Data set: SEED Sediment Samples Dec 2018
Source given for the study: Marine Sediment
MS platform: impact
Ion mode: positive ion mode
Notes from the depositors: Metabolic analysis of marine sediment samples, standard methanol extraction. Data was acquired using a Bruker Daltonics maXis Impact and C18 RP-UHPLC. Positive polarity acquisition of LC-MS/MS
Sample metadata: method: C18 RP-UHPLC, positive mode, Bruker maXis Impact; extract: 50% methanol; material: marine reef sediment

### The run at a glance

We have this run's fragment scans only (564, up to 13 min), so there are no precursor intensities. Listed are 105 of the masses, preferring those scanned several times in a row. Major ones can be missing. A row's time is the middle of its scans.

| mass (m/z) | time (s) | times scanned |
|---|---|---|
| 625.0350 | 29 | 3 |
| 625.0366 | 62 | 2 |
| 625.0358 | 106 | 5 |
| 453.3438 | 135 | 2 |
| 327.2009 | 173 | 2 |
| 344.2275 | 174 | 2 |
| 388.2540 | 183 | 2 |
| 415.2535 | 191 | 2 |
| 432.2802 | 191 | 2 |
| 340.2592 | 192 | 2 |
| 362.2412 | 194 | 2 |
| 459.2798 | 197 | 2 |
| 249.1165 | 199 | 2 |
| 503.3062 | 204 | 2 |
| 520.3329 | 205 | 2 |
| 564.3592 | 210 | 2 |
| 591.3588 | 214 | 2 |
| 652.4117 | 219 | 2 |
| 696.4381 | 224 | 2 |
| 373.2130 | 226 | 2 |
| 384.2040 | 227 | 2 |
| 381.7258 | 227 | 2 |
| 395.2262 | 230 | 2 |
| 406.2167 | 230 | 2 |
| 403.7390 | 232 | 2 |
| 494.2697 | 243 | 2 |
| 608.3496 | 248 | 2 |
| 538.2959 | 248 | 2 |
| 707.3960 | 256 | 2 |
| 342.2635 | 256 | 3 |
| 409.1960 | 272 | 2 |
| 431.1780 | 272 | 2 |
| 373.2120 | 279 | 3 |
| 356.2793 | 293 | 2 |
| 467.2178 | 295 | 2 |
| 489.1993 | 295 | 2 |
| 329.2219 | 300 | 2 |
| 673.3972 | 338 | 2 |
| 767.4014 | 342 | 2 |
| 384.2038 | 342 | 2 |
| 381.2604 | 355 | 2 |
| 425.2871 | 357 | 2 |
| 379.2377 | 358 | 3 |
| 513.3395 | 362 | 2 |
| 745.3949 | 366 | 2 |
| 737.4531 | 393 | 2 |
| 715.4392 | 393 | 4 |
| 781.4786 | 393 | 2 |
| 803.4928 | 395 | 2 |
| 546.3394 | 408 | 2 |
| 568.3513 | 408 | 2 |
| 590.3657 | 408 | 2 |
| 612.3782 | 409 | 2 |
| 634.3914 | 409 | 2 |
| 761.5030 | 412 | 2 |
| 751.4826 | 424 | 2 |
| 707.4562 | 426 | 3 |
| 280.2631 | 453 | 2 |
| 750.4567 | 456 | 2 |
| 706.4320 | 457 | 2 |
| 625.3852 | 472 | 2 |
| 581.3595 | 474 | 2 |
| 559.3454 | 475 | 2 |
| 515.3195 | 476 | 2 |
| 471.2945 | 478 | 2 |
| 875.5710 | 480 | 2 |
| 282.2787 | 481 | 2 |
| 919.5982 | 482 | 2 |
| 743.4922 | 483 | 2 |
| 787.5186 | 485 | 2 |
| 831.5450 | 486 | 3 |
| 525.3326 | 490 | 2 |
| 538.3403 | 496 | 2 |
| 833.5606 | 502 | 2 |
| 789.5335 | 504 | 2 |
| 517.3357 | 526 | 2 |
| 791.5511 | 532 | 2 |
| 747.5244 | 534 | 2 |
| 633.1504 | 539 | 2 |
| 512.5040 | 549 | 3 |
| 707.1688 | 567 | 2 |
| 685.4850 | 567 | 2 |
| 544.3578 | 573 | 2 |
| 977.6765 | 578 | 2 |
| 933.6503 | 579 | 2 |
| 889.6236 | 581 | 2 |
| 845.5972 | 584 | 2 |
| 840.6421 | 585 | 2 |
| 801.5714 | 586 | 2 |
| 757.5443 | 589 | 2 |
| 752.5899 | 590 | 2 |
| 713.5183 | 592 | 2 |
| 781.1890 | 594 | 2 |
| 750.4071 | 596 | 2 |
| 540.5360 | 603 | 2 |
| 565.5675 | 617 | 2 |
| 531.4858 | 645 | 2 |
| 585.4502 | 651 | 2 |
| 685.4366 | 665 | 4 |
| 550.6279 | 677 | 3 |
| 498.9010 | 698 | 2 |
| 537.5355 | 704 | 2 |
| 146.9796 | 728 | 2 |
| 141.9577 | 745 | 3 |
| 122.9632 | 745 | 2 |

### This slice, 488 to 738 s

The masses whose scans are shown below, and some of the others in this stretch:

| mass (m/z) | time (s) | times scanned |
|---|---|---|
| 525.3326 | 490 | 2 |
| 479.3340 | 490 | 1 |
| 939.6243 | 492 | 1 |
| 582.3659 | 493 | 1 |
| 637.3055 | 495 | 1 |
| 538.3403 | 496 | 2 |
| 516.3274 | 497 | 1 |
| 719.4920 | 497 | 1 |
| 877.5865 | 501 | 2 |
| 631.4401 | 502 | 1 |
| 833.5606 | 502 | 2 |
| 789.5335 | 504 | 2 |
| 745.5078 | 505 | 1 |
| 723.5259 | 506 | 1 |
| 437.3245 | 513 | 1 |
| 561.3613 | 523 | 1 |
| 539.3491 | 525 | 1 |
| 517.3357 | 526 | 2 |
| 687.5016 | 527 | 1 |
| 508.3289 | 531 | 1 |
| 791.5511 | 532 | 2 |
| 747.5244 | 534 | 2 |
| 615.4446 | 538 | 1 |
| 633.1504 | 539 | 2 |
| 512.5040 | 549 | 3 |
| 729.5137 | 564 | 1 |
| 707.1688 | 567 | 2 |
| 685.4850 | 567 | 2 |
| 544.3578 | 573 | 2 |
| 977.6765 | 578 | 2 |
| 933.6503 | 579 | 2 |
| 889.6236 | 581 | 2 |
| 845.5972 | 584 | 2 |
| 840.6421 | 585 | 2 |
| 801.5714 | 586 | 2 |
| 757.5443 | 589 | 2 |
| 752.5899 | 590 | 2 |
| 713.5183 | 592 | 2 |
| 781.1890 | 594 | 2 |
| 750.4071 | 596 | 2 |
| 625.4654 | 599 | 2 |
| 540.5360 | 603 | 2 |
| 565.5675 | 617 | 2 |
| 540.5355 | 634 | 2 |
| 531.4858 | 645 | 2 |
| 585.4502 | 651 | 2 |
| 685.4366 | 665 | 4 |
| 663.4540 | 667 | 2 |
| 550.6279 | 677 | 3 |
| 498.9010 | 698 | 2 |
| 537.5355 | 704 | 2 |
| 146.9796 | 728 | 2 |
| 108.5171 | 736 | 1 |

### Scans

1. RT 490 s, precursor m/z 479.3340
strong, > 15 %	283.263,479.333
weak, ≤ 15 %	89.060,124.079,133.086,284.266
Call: Fragments with one fitting formula: 133.086 C6H13O3+, 89.060 C4H9O2+. Candidate ion formulas, none certain: C26H48NaO6+ 0.13. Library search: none.

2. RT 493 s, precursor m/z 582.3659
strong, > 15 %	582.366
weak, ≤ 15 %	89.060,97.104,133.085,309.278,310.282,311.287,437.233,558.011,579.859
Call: Fragments with one fitting formula: 133.085 C6H13O3+, 89.060 C4H9O2+. Formula: undetermined. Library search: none.

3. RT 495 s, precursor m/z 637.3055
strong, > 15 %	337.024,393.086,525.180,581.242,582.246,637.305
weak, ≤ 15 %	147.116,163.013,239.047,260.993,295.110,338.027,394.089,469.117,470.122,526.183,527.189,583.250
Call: Best ion formula, uncertain: C33H51O8P2+. (p = 0.58).
Chance of each structure for C33H50O8P2 [M+H]+:
CC(C)(C)c1ccc(OP2(=O)OCC3(CO2)COP(=O)(Oc2ccc(C(C)(C)C)cc2C(C)(C)C)OC3)c(C(C)(C)C)c1 0.47
something else 0.53
Fragment ions:
m/z 147.116 C11H15+
m/z 469.117 C21H27O8P2+
m/z 525.180 C25H35O8P2+
m/z 581.242 C29H43O8P2+ (loss of C4H8)
m/z 637.305 C33H51O8P2+ precursor

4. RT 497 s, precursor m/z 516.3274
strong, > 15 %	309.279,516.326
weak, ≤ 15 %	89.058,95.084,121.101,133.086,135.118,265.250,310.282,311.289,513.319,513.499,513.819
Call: Fragments with one fitting formula: 133.086 C6H13O3+, 121.101 C9H13+. Formula: undetermined. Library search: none.

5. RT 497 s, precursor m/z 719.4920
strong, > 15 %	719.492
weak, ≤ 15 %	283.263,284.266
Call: [M+Na]+ of C36H72O12; a weak lead is CCCCCCCCCCCCCCCC(=O)OCCOCCOCCOCCOCCOCCOCCOCCOCCOCCO or something close to it. Another ion of the same compound would help confirm this. (p = 0.67).
Fragment ions:
m/z 283.263 C18H35O2+
m/z 719.492 C36H72NaO12+ precursor

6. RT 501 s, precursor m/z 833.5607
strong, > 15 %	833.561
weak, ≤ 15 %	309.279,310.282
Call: Best ion formula, uncertain: C42H82NaO14+. Another ion of the same compound would help confirm this.

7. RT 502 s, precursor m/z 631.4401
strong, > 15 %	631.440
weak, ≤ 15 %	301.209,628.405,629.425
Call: Best ion formula, uncertain: C32H64NaO10+. Another ion of the same compound would help confirm this.

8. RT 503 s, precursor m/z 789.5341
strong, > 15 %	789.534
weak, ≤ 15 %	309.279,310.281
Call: Ion formula C40H78NaO13+; adduct and structure open. Another ion of the same compound would help confirm this.

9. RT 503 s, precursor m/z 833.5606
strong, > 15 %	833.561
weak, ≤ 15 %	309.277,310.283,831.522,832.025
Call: Best ion formula, uncertain: C42H82NaO14+. Another ion of the same compound would help confirm this.

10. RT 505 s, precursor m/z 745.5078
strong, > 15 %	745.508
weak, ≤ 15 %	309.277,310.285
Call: C38H74NaO12+; most likely C38H74O12 as [M+Na]+. No structure assigned. Another ion of the same compound would help confirm this. (p = 0.84).
Fragment ions:
m/z 309.277 C20H37O2+
m/z 745.508 C38H74NaO12+ precursor

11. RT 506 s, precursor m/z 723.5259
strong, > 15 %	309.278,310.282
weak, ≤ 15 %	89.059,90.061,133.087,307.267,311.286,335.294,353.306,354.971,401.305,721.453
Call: Appears at about the same time as scan 10, and the two masses fit one molecule, C38H74O12, as [M+Na]+ there and [M+H]+ here. So this ion is probably C38H75O12+.
Fragment ions:
m/z 309.278 C20H37O2+

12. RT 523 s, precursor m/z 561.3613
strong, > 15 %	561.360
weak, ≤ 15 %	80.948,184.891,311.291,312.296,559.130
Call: [M+H]+ of C25H48N6O8; a weak lead is deferoxamine, CC(=O)N(O)CCCCCNC(=O)CCC(=O)N(O)CCCCCNC(=O)CCC(=O)N(O)CCCCCN or something close to it.

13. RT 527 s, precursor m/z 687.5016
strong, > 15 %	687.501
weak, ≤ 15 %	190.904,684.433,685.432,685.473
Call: Likely inorganic or metal-containing ion. This scan alone may not settle the call. (p = 0.78)

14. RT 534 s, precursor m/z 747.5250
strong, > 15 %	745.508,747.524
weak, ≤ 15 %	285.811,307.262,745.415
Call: Best ion formula, uncertain: C38H76NaO12+. This scan alone may not settle the call.

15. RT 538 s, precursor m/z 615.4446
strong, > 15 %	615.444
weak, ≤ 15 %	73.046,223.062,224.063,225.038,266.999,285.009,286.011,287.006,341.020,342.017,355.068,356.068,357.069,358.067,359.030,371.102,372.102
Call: Likely siloxane background ion. (p = 0.95)

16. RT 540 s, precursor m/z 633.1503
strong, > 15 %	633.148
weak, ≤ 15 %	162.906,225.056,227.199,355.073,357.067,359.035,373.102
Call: Best ion formula, uncertain: C33H31Cl2N4O3S+. This scan alone may not settle the call. (p = 0.70).
Chance of each structure for C33H30Cl2N4O3S [M+H]+:
Cc1cc(C)c(C2C(C#N)=C(N)N(c3ccc(Cl)c([N+](=O)[O-])c3)C3=C2C(=O)CC(C)(C)C3)cc1CSc1ccc(Cl)cc1 0.08
Cc1cc(CSc2ccc(Cl)cc2)c(C)c(C2C(C#N)=C(N)N(c3cc([N+](=O)[O-])ccc3Cl)C3=C2C(=O)CC(C)(C)C3)c1 0.04
Cc1cc(C)c(C2C(C#N)=C(N)N(c3cc([N+](=O)[O-])ccc3Cl)C3=C2C(=O)CC(C)(C)C3)cc1CSc1ccc(Cl)cc1 0.04
Cc1cc(C)c(C2C(C#N)=C(N)N(c3ccc(Cl)cc3[N+](=O)[O-])C3=C2C(=O)CC(C)(C)C3)cc1CSc1ccc(Cl)cc1 0.03
Cc1cc(CSc2ccc(Cl)cc2)c(C)c(C2C(C#N)=C(N)N(c3ccc(Cl)c([N+](=O)[O-])c3)C3=C2C(=O)CC(C)(C)C3)c1 0.03
something else 0.78
Fragment ions:
m/z 373.102 C27H17S+
m/z 633.148 C33H31Cl2N4O3S+ precursor

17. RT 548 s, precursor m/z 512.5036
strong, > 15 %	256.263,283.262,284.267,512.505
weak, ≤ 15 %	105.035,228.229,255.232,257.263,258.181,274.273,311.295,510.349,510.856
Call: Ion formula C32H66NO3+; adduct and structure open. This scan alone may not settle the call. (p = 0.96).
Fragment ions:
m/z 256.263 C16H34NO+
m/z 274.273 C16H36NO2+
m/z 283.262 C18H35O2+
m/z 512.505 C32H66NO3+ precursor

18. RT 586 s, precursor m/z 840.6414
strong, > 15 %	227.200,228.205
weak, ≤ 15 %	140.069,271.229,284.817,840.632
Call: [M+NH4]+ of C44H86O13; probably CCCCCCCCCCCC(=O)OCCOCCOCCOCCOCCOCCOCCOCCOCCOCCOC(=O)CCCCCCCCCCC or a near isomer. (p = 0.79).
Fragment ions:
m/z 227.200 C14H27O2+
m/z 840.632 C44H90NO13+ precursor

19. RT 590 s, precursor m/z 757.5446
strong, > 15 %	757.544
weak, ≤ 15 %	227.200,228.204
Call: [M+Na]+ of C40H78O11; probably CCCCCCCCCCCC(=O)OCCOCCOCCOCCOCCOCCOCCOCCOC(=O)CCCCCCCCCCC or a near isomer. (p = 0.74). Class: Glycerolipids. Another ion of the same compound would help confirm this.
Fragment ions:
m/z 227.200 C14H27O2+
m/z 757.544 C40H78NaO11+ precursor

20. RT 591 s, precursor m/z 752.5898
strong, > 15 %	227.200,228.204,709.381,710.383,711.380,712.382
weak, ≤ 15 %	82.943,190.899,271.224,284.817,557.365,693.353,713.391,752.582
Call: Appears at about the same time as scan 19, and together they fit one molecule, C40H78O11, as [M+Na]+ there and [M+NH4]+ here. The ion is then C40H82NO11+.

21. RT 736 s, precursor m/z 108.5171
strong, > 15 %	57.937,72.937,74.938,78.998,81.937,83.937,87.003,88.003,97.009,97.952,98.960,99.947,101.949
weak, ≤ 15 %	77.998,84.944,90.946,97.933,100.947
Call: Likely inorganic or metal-containing ion. (p = 0.80)

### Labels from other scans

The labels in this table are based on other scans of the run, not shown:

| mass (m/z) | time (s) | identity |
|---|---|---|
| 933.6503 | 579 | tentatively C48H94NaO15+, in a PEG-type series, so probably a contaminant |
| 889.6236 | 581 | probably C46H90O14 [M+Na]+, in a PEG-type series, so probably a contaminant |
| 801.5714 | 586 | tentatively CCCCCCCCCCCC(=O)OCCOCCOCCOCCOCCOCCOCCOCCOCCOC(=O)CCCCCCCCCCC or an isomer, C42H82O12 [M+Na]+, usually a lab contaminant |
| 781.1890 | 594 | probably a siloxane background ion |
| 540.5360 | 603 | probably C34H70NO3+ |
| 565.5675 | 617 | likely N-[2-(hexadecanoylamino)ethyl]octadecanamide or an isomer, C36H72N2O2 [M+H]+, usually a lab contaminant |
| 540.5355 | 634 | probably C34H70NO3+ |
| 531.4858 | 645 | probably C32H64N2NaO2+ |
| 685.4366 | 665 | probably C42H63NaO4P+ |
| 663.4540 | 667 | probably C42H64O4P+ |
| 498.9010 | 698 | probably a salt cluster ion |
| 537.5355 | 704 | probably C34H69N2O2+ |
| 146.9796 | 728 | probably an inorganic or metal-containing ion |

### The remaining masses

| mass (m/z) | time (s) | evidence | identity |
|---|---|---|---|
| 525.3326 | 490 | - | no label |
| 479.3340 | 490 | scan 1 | no label |
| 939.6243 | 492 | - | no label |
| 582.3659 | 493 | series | probably an ethoxylated polymer, one of a series with steps of C2H4O |
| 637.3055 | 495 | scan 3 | tentatively C33H51O8P2+ |
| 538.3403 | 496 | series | probably an ethoxylated polymer, one of a series with steps of C2H4O |
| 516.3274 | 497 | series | probably an ethoxylated polymer, one of a series with steps of C2H4O |
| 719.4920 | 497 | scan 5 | tentatively CCCCCCCCCCCCCCCC(=O)OCCOCCOCCOCCOCCOCCOCCOCCOCCOCCO or an isomer, C36H72O12 [M+Na]+, usually a lab contaminant |
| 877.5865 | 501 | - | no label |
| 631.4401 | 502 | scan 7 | tentatively C32H64NaO10+ |
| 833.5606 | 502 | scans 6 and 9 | tentatively C42H82NaO14+ |
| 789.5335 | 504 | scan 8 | probably C40H78NaO13+ |
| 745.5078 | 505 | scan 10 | probably C38H74O12 [M+Na]+ |
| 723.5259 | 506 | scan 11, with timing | probably [M+H]+ of the molecule that gives 745.5078 (C38H74O12) |
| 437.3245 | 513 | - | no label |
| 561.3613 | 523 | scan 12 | tentatively deferoxamine or an isomer, C25H48N6O8 [M+H]+ |
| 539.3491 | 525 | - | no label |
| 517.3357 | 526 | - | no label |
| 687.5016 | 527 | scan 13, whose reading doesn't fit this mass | no label |
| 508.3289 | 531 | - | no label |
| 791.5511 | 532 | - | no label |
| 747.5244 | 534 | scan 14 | tentatively C38H76NaO12+ |
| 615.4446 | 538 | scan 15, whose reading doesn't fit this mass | no label |
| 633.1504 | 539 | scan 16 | tentatively C33H31Cl2N4O3S+ |
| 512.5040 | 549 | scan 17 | probably C32H66NO3+ |
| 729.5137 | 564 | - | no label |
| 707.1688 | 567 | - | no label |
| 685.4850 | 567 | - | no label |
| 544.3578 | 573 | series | probably an ethoxylated polymer, one of a series with steps of C2H4O |
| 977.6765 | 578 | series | probably an ethoxylated polymer, one of a series with steps of C2H4O |
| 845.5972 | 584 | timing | probably [M+Na]+ of the molecule that gives 840.6421 (C44H86O13), usually a lab contaminant |
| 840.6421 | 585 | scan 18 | likely CCCCCCCCCCCC(=O)OCCOCCOCCOCCOCCOCCOCCOCCOCCOCCOC(=O)CCCCCCCCCCC or an isomer, C44H86O13 [M+NH4]+, usually a lab contaminant |
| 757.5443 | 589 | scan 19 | likely CCCCCCCCCCCC(=O)OCCOCCOCCOCCOCCOCCOCCOCCOC(=O)CCCCCCCCCCC or an isomer, C40H78O11 [M+Na]+, usually a lab contaminant |
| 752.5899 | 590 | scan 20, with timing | probably [M+NH4]+ of the molecule that gives 757.5443 (C40H78O11), usually a lab contaminant |
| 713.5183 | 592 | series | probably an ethoxylated polymer, one of a series with steps of C2H4O |
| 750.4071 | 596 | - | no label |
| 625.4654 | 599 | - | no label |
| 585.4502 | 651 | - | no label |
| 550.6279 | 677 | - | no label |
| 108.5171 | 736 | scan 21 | probably an inorganic or metal-containing ion |

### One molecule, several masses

- At 505 s, 2 masses probably come from one molecule, C38H74O12: 745.5078 [M+Na]+ and 723.5259 [M+H]+.
- At 585 s, 2 masses probably come from one molecule, likely CCCCCCCCCCCC(=O)OCCOCCOCCOCCOCCOCCOCCOCCOCCOCCOC(=O)CCCCCCCCCCC or an isomer (C44H86O13), usually a lab contaminant: 840.6421 [M+NH4]+ and 845.5972 [M+Na]+.
- At 589 s, 2 masses probably come from one molecule, likely CCCCCCCCCCCC(=O)OCCOCCOCCOCCOCCOCCOCCOCCOC(=O)CCCCCCCCCCC or an isomer (C40H78O11), usually a lab contaminant: 757.5443 [M+Na]+ and 752.5899 [M+NH4]+.